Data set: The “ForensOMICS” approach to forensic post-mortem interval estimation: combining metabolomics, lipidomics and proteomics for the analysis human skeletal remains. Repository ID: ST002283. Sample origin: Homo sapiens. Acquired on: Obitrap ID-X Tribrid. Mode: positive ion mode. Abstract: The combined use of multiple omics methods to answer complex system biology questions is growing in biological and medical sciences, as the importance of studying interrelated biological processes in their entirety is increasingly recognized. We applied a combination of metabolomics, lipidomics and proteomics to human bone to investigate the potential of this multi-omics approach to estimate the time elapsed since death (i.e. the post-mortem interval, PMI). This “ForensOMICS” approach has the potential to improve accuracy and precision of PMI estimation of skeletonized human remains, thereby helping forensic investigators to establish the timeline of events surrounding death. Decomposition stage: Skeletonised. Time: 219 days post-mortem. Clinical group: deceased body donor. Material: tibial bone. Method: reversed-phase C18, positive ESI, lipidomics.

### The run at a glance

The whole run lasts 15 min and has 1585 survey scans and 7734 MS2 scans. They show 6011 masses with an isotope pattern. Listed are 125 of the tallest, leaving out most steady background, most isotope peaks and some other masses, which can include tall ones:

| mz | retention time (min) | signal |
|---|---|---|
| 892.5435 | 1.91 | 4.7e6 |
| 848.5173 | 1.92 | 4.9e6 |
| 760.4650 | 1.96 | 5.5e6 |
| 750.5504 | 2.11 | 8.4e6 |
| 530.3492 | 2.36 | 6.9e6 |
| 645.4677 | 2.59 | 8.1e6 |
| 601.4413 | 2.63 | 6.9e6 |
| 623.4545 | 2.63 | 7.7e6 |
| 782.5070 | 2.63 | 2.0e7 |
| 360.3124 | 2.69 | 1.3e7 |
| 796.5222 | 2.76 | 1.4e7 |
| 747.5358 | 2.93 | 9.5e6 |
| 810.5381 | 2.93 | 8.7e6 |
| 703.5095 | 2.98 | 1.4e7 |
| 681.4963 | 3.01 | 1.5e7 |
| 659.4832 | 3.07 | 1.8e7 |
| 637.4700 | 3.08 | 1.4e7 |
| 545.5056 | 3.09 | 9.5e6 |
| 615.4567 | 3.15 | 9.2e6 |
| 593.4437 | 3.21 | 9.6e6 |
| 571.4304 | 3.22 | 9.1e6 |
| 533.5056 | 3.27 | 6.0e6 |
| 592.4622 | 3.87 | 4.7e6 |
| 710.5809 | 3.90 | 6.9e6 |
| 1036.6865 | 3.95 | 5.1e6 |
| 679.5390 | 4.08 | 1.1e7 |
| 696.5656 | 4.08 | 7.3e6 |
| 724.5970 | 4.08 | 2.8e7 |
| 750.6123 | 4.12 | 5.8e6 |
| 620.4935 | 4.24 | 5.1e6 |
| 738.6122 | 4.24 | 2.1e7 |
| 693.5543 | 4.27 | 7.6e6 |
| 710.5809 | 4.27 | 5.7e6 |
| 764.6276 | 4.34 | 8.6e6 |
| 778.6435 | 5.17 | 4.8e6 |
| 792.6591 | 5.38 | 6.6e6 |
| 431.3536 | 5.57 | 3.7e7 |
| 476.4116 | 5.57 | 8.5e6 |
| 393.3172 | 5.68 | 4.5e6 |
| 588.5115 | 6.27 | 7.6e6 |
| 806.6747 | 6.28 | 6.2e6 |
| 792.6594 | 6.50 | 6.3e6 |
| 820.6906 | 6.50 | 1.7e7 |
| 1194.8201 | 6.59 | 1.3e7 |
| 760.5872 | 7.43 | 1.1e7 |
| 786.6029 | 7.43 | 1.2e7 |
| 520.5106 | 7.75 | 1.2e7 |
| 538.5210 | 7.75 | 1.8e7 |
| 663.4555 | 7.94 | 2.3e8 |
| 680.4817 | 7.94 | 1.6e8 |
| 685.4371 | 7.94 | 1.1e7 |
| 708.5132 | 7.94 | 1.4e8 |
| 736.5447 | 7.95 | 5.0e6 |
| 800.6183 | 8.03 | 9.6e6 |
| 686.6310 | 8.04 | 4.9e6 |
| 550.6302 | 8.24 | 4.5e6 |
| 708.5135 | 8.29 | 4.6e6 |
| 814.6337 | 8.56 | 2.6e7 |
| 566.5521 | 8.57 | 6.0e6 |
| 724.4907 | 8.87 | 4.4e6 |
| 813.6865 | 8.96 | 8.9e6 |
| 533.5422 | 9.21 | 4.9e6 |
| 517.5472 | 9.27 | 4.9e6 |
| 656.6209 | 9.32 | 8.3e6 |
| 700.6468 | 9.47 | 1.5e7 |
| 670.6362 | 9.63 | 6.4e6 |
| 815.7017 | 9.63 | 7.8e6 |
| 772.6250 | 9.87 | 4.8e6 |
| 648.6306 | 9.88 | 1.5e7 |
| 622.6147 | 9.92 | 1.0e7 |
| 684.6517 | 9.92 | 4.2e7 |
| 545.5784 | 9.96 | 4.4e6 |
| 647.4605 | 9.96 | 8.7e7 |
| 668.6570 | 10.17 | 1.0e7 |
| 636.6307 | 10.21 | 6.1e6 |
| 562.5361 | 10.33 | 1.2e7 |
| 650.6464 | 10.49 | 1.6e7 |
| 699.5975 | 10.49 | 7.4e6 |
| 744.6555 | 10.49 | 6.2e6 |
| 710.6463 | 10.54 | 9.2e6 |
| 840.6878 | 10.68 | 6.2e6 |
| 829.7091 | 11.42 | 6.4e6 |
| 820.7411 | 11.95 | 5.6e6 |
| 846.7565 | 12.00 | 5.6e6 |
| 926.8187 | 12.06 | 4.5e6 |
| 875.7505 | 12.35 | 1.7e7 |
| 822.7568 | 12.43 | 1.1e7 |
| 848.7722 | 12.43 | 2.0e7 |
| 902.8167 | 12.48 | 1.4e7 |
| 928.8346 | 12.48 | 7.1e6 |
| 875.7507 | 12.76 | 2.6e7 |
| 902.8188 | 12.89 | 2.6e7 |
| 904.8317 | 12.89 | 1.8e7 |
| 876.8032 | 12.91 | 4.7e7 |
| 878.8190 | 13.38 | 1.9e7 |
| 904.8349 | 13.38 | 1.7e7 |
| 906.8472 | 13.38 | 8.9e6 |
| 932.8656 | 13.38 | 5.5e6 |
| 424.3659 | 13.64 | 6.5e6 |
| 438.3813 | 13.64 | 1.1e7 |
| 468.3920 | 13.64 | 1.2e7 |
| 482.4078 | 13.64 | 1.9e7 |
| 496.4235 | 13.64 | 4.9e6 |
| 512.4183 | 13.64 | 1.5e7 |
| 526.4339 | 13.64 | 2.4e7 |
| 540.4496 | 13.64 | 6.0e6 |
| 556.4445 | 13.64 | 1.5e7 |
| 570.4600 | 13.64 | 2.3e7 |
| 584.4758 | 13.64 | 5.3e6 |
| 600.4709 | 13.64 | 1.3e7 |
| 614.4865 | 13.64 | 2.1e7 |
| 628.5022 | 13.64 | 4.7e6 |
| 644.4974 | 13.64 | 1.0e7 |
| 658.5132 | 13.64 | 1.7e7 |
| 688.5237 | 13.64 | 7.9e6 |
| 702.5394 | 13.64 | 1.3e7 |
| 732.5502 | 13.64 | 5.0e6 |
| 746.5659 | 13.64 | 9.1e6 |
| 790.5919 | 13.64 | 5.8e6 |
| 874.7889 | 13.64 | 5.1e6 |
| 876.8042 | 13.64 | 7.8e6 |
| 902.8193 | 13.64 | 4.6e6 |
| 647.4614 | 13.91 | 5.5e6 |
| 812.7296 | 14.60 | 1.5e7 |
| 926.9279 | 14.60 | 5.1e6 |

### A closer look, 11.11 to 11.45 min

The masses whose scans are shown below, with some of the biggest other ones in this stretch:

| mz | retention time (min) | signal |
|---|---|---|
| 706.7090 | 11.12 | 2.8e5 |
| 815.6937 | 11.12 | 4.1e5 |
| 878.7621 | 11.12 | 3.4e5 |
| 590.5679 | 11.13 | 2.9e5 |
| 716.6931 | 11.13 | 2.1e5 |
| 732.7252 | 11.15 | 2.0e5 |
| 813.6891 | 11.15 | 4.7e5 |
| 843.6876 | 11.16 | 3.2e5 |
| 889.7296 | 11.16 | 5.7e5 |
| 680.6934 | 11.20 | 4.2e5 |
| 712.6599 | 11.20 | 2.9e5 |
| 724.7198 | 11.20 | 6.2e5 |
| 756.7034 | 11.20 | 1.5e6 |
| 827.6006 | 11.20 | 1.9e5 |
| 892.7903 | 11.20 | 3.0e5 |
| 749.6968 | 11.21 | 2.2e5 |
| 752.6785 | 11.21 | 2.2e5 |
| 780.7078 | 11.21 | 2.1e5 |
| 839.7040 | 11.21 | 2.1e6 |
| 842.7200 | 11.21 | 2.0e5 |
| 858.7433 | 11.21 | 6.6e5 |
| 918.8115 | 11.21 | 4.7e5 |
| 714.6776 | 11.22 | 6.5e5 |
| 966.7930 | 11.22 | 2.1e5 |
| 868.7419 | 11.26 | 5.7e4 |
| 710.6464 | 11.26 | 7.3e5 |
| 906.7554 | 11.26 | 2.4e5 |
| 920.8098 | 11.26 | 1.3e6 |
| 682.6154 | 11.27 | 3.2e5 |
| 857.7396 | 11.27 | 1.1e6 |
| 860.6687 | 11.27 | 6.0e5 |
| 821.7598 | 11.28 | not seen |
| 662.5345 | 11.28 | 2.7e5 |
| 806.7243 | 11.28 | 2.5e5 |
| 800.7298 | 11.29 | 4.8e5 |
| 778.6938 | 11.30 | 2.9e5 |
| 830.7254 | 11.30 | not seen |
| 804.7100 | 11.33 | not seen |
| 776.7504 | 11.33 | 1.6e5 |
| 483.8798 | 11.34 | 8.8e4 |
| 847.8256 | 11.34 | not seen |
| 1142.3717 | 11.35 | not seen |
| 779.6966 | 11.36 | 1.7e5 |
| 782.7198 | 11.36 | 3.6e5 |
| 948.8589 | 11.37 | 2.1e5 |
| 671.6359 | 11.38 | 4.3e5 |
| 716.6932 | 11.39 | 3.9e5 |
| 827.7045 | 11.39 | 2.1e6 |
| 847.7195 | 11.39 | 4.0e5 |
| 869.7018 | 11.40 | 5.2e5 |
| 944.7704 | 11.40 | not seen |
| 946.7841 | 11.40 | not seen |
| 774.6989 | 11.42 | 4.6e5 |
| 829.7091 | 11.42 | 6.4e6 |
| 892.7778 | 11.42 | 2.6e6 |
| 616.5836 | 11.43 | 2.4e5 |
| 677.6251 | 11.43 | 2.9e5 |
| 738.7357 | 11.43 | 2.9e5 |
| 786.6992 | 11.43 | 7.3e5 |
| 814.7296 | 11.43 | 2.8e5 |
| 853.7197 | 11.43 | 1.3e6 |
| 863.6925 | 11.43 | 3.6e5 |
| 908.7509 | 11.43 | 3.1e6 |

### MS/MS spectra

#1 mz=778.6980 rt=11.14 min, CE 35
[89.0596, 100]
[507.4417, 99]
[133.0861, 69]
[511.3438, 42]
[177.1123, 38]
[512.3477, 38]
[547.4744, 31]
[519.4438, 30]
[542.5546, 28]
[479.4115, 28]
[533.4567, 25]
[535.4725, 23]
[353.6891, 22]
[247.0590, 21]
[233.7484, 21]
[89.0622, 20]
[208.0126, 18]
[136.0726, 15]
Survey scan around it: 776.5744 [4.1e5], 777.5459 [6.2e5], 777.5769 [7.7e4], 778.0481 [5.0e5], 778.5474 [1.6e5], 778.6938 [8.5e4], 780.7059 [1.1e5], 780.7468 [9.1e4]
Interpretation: Low-mass fragments fit 89.0596 C4H9O2+. The spectrum may be mixed.

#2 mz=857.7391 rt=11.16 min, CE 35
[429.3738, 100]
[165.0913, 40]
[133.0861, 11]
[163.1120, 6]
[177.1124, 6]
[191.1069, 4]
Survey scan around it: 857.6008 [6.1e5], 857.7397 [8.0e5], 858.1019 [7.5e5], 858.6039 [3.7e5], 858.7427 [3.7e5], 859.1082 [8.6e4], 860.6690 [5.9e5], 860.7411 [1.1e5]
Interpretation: The ion at 429.3738 would be the monomer if this is a proton-bound dimer. Low-mass fragments fit 165.0913 C10H13O2+, 163.1120 C11H15O+. The spectrum may be mixed.

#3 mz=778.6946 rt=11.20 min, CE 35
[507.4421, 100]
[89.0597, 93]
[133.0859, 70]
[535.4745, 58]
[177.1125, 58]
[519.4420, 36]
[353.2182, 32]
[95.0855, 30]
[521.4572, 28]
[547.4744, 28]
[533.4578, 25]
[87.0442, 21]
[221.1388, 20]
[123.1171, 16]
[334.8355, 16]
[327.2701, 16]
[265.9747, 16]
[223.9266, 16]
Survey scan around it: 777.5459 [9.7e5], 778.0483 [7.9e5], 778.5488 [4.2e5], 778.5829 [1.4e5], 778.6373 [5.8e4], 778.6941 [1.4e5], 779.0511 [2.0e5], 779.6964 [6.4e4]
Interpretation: Tentative composition C48H92NO6+. The spectrum may be mixed.
Assigned peaks: m/z 547.4744 C35H63O4+ | m/z 535.4745 C34H63O4+ | m/z 533.4578 C34H61O4+ | m/z 521.4572 C33H61O4+ | m/z 519.4420 C33H59O4+ | m/z 507.4421 C32H59O4+ | m/z 123.1171 C9H15+ | m/z 95.0855 C7H11+ | m/z 87.0442 C4H7O2+

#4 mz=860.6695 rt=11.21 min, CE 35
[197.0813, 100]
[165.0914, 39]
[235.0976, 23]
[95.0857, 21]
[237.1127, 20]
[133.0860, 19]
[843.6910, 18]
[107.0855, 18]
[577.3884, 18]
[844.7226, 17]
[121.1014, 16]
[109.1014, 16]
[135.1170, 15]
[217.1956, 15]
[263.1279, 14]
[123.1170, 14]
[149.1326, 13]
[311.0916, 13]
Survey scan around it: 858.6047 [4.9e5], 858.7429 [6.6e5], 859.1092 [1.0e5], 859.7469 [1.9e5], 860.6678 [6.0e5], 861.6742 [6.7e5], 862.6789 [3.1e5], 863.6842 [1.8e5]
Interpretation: Low-mass fragments fit 165.0914 C10H13O2+, 149.1326 C11H17+, 135.1170 C10H15+, 123.1170 C9H15+, 121.1014 C9H13+, 109.1014 C8H13+, 107.0855 C8H11+, 95.0857 C7H11+.

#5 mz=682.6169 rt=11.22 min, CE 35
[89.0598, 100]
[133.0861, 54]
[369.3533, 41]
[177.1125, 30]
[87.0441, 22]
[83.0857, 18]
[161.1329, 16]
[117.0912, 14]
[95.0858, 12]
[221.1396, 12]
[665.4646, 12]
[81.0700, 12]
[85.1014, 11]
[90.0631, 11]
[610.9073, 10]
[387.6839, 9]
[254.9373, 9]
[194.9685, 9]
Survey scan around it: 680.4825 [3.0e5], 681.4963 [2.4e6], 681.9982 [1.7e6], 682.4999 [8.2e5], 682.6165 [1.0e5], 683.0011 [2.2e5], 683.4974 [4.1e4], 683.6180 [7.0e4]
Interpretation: Likely the lipid CE 18:2;O (C45H76O3, [M+NH4]+). Confidence 0.71. The spectrum may be mixed.
Assigned peaks: m/z 369.3533 C27H45+ | m/z 161.1329 C12H17+ | m/z 117.0912 C6H13O2+ | m/z 95.0858 C7H11+ | m/z 87.0441 C4H7O2+ | m/z 85.1014 C6H13+ | m/z 83.0857 C6H11+ | m/z 81.0700 C6H9+

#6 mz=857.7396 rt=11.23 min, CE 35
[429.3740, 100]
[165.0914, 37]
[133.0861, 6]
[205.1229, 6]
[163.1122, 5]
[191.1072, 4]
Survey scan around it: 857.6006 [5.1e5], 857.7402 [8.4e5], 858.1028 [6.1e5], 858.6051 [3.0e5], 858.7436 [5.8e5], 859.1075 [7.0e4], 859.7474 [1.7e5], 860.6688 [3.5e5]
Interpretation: Tentative composition C58H97O4+. This ion alone may not settle the call. Confidence 0.77. The spectrum may be mixed.
Assigned peaks: m/z 429.3740 C29H49O2+ | m/z 205.1229 C13H17O2+ | m/z 191.1072 C12H15O2+ | m/z 165.0914 C10H13O2+ | m/z 163.1122 C11H15O+

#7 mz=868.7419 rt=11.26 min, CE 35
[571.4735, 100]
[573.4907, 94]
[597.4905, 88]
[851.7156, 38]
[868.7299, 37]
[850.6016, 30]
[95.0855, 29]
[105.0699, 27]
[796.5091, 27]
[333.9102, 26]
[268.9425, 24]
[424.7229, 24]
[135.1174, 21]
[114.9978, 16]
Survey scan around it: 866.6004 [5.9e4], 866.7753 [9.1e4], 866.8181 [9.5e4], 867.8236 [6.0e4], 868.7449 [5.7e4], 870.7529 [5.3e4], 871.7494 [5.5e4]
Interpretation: triacylglycerol; TG 52:6; C55H94O6; [M+NH4]+.
Assigned peaks: m/z 868.7299 precursor | m/z 851.7156 C55H95O6+ | m/z 597.4905 C39H65O4+ | m/z 571.4735 C37H63O4+ | m/z 135.1174 C10H15+ | m/z 105.0699 C8H9+ | m/z 95.0855 C7H11+

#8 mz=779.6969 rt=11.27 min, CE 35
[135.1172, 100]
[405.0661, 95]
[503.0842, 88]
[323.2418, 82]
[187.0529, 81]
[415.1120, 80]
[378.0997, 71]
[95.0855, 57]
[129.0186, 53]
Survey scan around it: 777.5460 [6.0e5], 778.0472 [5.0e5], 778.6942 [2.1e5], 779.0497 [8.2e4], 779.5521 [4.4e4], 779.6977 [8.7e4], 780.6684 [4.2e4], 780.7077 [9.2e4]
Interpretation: Composition C48H92NO6+; not identified further. What was isolated is the M+1 isotope of that ion. The spectrum may be mixed.

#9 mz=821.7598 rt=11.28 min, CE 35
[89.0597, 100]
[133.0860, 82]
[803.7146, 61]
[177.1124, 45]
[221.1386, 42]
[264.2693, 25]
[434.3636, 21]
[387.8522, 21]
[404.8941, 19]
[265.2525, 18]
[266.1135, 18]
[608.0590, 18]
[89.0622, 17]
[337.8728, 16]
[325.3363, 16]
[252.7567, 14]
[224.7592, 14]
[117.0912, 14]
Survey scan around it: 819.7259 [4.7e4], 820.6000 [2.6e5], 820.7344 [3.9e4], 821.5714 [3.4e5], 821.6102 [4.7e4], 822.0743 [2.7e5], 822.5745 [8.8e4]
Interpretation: Tentative composition C52H101O6+.
Assigned peaks: m/z 265.2525 C18H33O+ | m/z 117.0912 C6H13O2+

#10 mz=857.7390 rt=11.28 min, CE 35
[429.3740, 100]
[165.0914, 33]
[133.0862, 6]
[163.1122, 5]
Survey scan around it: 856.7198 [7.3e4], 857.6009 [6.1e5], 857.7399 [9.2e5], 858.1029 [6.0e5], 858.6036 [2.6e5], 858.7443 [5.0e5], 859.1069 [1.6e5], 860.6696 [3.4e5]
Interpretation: Tentative composition C58H97O4+. This ion alone may not settle the call. Confidence 0.58. The spectrum may be mixed.
Assigned peaks: m/z 429.3740 C29H49O2+ | m/z 165.0914 C10H13O2+ | m/z 163.1122 C11H15O+

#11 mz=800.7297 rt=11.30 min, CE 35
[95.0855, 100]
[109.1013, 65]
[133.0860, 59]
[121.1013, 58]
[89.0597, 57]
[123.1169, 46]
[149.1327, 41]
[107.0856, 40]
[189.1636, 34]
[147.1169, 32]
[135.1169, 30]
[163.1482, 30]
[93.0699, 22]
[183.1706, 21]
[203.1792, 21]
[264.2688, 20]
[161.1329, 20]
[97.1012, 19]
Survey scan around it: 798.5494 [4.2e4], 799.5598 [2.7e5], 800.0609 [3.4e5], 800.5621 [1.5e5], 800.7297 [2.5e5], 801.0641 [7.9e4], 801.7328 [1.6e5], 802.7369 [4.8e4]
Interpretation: Low-mass fragments fit 163.1482 C12H19+, 161.1329 C12H17+, 149.1327 C11H17+, 147.1169 C11H15+, 135.1169 C10H15+, 123.1169 C9H15+, 121.1013 C9H13+, 109.1013 C8H13+, 107.0856 C8H11+, 97.1012 C7H13+, 95.0855 C7H11+, 93.0699 C7H9+, 89.0597 C4H9O2+.

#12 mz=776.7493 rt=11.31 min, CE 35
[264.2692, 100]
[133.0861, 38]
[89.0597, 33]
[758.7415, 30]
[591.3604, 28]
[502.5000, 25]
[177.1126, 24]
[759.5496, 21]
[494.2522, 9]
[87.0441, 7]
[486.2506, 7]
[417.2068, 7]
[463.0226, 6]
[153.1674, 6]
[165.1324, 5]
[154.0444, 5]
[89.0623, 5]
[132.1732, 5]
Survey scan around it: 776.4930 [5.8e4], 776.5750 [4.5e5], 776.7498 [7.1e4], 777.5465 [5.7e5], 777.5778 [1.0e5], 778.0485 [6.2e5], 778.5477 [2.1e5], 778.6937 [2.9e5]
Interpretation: [M+H]+ of C50H97NO4; a weak lead is CCCCCCCCCCCCCC=CC(O)C(COC(=O)CCCCCCCCCCCCCCC)NC(=O)CCCCCCCCCCCCCCC or something close to it. Confidence 0.52. Likely class: Fatty Acyls. The spectrum may be mixed.
Assigned peaks: m/z 758.7415 C50H96NO3+ | m/z 502.5000 C34H64NO+ | m/z 264.2692 C18H34N+ | m/z 87.0441 C4H7O2+

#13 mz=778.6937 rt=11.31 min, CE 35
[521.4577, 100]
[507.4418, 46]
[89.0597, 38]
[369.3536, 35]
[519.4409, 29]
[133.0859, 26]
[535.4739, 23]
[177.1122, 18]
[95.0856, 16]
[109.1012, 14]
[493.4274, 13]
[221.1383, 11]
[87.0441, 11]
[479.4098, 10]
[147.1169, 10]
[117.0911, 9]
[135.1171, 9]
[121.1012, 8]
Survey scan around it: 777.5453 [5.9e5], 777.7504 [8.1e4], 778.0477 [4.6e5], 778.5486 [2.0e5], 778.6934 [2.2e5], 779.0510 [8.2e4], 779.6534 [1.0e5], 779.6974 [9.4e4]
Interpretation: Ion C48H92NO6+, likely [M+NH4]+ of C48H88O6; structure open. Confidence 0.94.
Assigned peaks: m/z 535.4739 C34H63O4+ | m/z 521.4577 C33H61O4+ | m/z 519.4409 C33H59O4+ | m/z 507.4418 C32H59O4+ | m/z 493.4274 C31H57O4+ | m/z 479.4098 C30H55O4+ | m/z 147.1169 C11H15+ | m/z 135.1171 C10H15+ | m/z 121.1012 C9H13+ | m/z 117.0911 C6H13O2+ | m/z 109.1012 C8H13+ | m/z 95.0856 C7H11+ | m/z 87.0441 C4H7O2+

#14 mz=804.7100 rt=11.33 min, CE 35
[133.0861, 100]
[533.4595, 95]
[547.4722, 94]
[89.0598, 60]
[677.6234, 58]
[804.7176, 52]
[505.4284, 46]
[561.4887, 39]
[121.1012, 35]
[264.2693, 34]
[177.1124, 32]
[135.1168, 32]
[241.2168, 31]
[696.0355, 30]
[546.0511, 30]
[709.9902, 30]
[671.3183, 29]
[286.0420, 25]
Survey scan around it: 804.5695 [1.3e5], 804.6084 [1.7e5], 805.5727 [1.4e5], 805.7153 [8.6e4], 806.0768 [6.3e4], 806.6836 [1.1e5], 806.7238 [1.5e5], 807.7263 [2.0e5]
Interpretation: Precursor ion composition C50H94NO6+; no structure assigned.
Assigned peaks: m/z 804.7176 precursor | m/z 677.6234 C47H81O2+ | m/z 561.4887 C36H65O4+ | m/z 547.4722 C35H63O4+ | m/z 264.2693 C18H34N+ | m/z 241.2168 C15H29O2+ | m/z 135.1168 C10H15+ | m/z 121.1012 C9H13+

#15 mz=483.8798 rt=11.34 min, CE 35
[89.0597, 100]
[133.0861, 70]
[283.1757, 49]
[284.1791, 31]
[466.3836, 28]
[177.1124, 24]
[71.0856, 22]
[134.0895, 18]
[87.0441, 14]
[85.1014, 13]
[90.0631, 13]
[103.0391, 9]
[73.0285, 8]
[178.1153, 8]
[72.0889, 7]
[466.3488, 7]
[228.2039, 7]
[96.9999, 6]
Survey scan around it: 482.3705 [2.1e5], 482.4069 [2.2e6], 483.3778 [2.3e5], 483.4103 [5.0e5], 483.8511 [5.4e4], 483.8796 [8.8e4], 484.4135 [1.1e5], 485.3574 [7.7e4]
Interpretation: Low-mass fragments fit 103.0391 C4H7O3+, 89.0597 C4H9O2+, 87.0441 C4H7O2+, 85.1014 C6H13+, 73.0285 C3H5O2+, 71.0856 C5H11+. The spectrum may be mixed.

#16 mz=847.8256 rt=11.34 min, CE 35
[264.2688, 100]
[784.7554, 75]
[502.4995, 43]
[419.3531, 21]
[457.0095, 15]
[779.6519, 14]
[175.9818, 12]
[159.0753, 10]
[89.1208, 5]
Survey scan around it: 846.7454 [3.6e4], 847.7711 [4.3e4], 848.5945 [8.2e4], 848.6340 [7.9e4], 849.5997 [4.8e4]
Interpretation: Tentative composition C54H107N2O4+. Confidence 0.65.
Assigned peaks: m/z 784.7554 C52H98NO3+ | m/z 502.4995 C34H64NO+ | m/z 419.3531 C27H47O3+ | m/z 264.2688 C18H34N+
Chance of each structure for C54H103NO4 [M+NH4]+: 0.18 CCCCCCCCC=CCCCCCCCCCC(=O)OCC(NC(=O)CCCCCCCCCCCCCCC)C(O)C=CCCCCCCCCCCCCC (in silico) | 0.82 other

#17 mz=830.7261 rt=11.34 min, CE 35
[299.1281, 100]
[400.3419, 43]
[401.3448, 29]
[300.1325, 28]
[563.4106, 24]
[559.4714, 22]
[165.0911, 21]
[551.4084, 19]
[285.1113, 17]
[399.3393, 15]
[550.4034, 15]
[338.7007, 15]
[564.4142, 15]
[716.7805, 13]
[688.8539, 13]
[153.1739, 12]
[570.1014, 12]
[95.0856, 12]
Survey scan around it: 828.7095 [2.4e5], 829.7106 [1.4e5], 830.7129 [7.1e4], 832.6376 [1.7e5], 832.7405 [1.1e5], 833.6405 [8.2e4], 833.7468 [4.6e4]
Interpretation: Tentative composition C52H96NO6+.

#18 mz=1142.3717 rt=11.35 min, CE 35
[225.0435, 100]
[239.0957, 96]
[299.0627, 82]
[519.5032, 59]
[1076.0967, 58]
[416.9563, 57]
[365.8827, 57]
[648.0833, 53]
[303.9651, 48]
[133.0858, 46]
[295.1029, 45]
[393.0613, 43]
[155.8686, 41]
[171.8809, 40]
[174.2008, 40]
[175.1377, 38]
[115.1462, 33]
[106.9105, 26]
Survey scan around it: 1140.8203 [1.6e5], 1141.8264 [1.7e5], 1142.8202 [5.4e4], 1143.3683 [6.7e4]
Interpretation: Likely siloxane background ion. A better scan would help confirm this. Confidence 0.93.

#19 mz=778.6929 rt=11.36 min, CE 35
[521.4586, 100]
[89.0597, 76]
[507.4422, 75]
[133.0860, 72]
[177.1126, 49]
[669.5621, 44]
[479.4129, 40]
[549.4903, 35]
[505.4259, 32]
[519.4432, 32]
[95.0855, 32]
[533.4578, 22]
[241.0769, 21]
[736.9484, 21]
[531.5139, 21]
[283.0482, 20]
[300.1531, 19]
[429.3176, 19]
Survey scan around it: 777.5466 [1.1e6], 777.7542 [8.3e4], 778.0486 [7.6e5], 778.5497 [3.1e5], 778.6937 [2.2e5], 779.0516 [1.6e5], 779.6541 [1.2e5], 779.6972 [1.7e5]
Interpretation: Ion C48H92NO6+, likely [M+NH4]+ of C48H88O6; structure open. Confidence 0.95. Likely class: Glycerolipids.
Assigned peaks: m/z 549.4903 C35H65O4+ | m/z 533.4578 C34H61O4+ | m/z 531.5139 C36H67O2+ | m/z 521.4586 C33H61O4+ | m/z 519.4432 C33H59O4+ | m/z 507.4422 C32H59O4+ | m/z 505.4259 C32H57O4+ | m/z 95.0855 C7H11+

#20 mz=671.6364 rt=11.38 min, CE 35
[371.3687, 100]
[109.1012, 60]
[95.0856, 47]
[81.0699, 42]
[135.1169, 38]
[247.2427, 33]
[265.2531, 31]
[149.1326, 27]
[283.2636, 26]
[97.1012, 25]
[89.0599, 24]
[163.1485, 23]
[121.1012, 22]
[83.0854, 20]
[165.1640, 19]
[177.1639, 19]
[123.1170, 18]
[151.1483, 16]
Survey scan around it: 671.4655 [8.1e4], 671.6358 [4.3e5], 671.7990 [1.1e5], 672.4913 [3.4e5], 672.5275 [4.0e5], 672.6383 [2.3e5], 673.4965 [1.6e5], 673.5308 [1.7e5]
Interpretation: Tentative composition C45H83O3+. Confidence 0.59.
Assigned peaks: m/z 371.3687 C27H47+ | m/z 283.2636 C18H35O2+ | m/z 265.2531 C18H33O+ | m/z 247.2427 C18H31+ | m/z 177.1639 C13H21+ | m/z 165.1640 C12H21+ | m/z 163.1485 C12H19+ | m/z 151.1483 C11H19+ | m/z 149.1326 C11H17+ | m/z 135.1169 C10H15+ | m/z 123.1170 C9H15+ | m/z 121.1012 C9H13+ | m/z 109.1012 C8H13+ | m/z 97.1012 C7H13+ | m/z 95.0856 C7H11+ | m/z 83.0854 C6H11+ | m/z 81.0699 C6H9+
Chance of each structure for C45H82O3 [M+H]+: 0.19 CCCCCCC(O)CCCCCCCCCCC(=O)OC1CCC2(C)C(CCC3C2CCC2(C)C(C(C)CCCC(C)C)CCC32)C1 | 0.04 CCCCCCC(O)CCCCCCCCCCC(=O)OCC(C)CCCC(C)C1CCC2C3CCC4CCCCC4(C)C3CCC12C (in silico) | 0.77 other

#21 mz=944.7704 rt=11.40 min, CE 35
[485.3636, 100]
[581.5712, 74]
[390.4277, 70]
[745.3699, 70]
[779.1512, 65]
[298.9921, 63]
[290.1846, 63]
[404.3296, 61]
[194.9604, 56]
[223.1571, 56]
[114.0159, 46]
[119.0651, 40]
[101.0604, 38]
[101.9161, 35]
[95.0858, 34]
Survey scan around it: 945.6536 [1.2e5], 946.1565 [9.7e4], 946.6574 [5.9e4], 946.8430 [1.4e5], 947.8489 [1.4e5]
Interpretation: Tentative composition C61H102NO6+. A better scan would help confirm this. Some main peaks are unassigned, so the spectrum may be mixed.

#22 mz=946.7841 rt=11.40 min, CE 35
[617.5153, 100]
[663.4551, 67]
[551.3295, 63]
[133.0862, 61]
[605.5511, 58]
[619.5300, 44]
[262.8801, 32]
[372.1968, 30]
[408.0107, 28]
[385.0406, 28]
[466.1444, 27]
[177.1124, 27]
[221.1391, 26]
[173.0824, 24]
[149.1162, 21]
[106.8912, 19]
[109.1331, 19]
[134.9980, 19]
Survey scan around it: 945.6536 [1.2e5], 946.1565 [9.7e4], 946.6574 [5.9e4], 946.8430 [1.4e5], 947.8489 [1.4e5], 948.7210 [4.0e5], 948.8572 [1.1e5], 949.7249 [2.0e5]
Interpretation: Tentative composition C61H104NO6+. A better scan would help confirm this.

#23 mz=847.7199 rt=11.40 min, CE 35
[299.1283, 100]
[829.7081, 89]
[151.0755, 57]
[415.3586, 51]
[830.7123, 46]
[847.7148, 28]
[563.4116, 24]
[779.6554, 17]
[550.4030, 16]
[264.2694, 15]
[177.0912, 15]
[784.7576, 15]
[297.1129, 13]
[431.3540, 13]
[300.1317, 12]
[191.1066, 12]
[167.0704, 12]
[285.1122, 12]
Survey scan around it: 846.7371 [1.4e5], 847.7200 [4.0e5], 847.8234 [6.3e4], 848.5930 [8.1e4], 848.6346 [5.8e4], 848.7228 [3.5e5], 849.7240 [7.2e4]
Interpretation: Tentative composition C56H95O5+. Confidence 0.53.
Assigned peaks: m/z 847.7148 precursor | m/z 829.7081 C56H93O4+ | m/z 779.6554 C51H87O5+ | m/z 563.4116 C37H55O4+ | m/z 550.4030 C36H54O4+• | m/z 431.3540 C28H47O3+ | m/z 415.3586 C28H47O2+ | m/z 299.1283 C18H19O4+ | m/z 297.1129 C18H17O4+ | m/z 285.1122 C17H17O4+ | m/z 191.1066 C12H15O2+ | m/z 177.0912 C11H13O2+ | m/z 167.0704 C9H11O3+ | m/z 151.0755 C9H11O2+

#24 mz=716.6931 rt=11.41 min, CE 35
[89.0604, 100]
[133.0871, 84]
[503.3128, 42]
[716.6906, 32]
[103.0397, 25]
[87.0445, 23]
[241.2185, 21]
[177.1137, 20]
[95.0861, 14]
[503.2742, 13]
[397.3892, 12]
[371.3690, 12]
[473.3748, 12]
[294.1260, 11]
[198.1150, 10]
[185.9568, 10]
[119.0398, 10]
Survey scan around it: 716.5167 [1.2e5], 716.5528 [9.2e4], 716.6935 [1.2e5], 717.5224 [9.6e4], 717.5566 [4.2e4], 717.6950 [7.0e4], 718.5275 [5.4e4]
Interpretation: Tentatively the lipid Cer 45:0;O2 (C45H91NO3, [M+Na]+). This ion alone may not settle the call. Confidence 0.53. The spectrum may be mixed.
Assigned peaks: m/z 716.6906 precursor | m/z 371.3690 C27H47+ | m/z 103.0397 C4H7O3+ | m/z 95.0861 C7H11+ | m/z 87.0445 C4H7O2+

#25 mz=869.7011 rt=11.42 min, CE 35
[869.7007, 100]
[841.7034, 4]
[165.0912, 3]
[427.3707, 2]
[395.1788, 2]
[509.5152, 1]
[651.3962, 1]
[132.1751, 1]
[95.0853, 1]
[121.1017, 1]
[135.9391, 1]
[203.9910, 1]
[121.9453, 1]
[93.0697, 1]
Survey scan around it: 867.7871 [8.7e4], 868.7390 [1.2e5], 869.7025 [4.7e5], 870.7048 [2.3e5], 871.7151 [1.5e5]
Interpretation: Losses from the precursor: CO to 841.7034. Low-mass fragments fit 121.1017 C9H13+, 95.0853 C7H11+, 93.0697 C7H9+.

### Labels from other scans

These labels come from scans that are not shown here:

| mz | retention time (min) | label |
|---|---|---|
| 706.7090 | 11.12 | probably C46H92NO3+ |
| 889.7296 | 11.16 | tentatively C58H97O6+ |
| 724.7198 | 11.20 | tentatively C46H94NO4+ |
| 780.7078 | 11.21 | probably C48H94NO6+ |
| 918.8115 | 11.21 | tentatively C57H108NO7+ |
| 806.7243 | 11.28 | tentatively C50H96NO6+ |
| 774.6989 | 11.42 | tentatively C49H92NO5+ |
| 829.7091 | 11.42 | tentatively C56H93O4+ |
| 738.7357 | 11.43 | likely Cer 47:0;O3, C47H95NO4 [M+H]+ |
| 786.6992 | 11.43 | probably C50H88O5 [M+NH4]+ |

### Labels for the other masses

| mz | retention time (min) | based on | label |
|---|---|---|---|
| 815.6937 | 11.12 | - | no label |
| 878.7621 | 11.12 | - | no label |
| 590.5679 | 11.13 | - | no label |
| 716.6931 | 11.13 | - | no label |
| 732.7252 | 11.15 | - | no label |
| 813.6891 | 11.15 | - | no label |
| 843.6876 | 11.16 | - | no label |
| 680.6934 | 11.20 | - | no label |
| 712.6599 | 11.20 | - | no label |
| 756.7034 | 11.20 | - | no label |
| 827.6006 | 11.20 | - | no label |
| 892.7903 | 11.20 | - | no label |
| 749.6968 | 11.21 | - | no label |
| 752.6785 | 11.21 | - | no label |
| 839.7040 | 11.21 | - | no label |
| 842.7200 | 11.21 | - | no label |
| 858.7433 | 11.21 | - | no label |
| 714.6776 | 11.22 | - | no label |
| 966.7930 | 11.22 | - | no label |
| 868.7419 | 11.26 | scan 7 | TG 52:6, C55H94O6 [M+NH4]+ |
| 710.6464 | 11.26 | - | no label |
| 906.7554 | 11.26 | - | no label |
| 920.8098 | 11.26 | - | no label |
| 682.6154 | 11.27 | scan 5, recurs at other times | likely CE 18:2;O, C45H76O3 [M+NH4]+ (the spectrum may be mixed) (perhaps background, or a peak's tail) |
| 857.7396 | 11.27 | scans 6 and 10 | tentatively C58H97O4+ (the spectrum may be mixed) |
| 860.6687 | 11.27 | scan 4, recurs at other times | no label (perhaps background, or a peak's tail) |
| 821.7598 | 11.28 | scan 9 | tentatively C52H101O6+ (not in the survey scan, so doubtful) |
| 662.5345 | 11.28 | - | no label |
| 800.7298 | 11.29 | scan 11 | no label |
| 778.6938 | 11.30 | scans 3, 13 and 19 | probably C48H88O6 [M+NH4]+ |
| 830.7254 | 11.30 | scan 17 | tentatively C52H96NO6+ (not in the survey scan, so doubtful) |
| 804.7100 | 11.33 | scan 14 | C50H94NO6+ (not in the survey scan, so doubtful) |
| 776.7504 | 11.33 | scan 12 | tentatively CCCCCCCCCCCCCC=CC(O)C(COC(=O)CCCCCCCCCCCCCCC)NC(=O)CCCCCCCCCCCCCCC or an isomer, C50H97NO4 [M+H]+ (the spectrum may be mixed) |
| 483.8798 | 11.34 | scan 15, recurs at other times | no label (perhaps background, or a peak's tail) |
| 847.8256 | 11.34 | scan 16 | tentatively C54H107N2O4+ (not in the survey scan, so doubtful) |
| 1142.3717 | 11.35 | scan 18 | probably a siloxane background ion (not in the survey scan, so doubtful) |
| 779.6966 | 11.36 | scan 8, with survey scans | probably an isotope peak of 778.6938 |
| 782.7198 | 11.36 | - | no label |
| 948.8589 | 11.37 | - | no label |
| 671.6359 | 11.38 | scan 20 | tentatively C45H83O3+ |
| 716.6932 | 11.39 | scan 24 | tentatively Cer 45:0;O2, C45H91NO3 [M+Na]+ (the spectrum may be mixed) |
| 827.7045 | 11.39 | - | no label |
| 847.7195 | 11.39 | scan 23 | tentatively C56H95O5+ |
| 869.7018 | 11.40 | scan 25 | no label |
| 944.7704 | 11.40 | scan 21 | tentatively C61H102NO6+ (the spectrum may be mixed) (not in the survey scan, so doubtful) |
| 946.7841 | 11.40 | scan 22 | tentatively C61H104NO6+ (not in the survey scan, so doubtful) |
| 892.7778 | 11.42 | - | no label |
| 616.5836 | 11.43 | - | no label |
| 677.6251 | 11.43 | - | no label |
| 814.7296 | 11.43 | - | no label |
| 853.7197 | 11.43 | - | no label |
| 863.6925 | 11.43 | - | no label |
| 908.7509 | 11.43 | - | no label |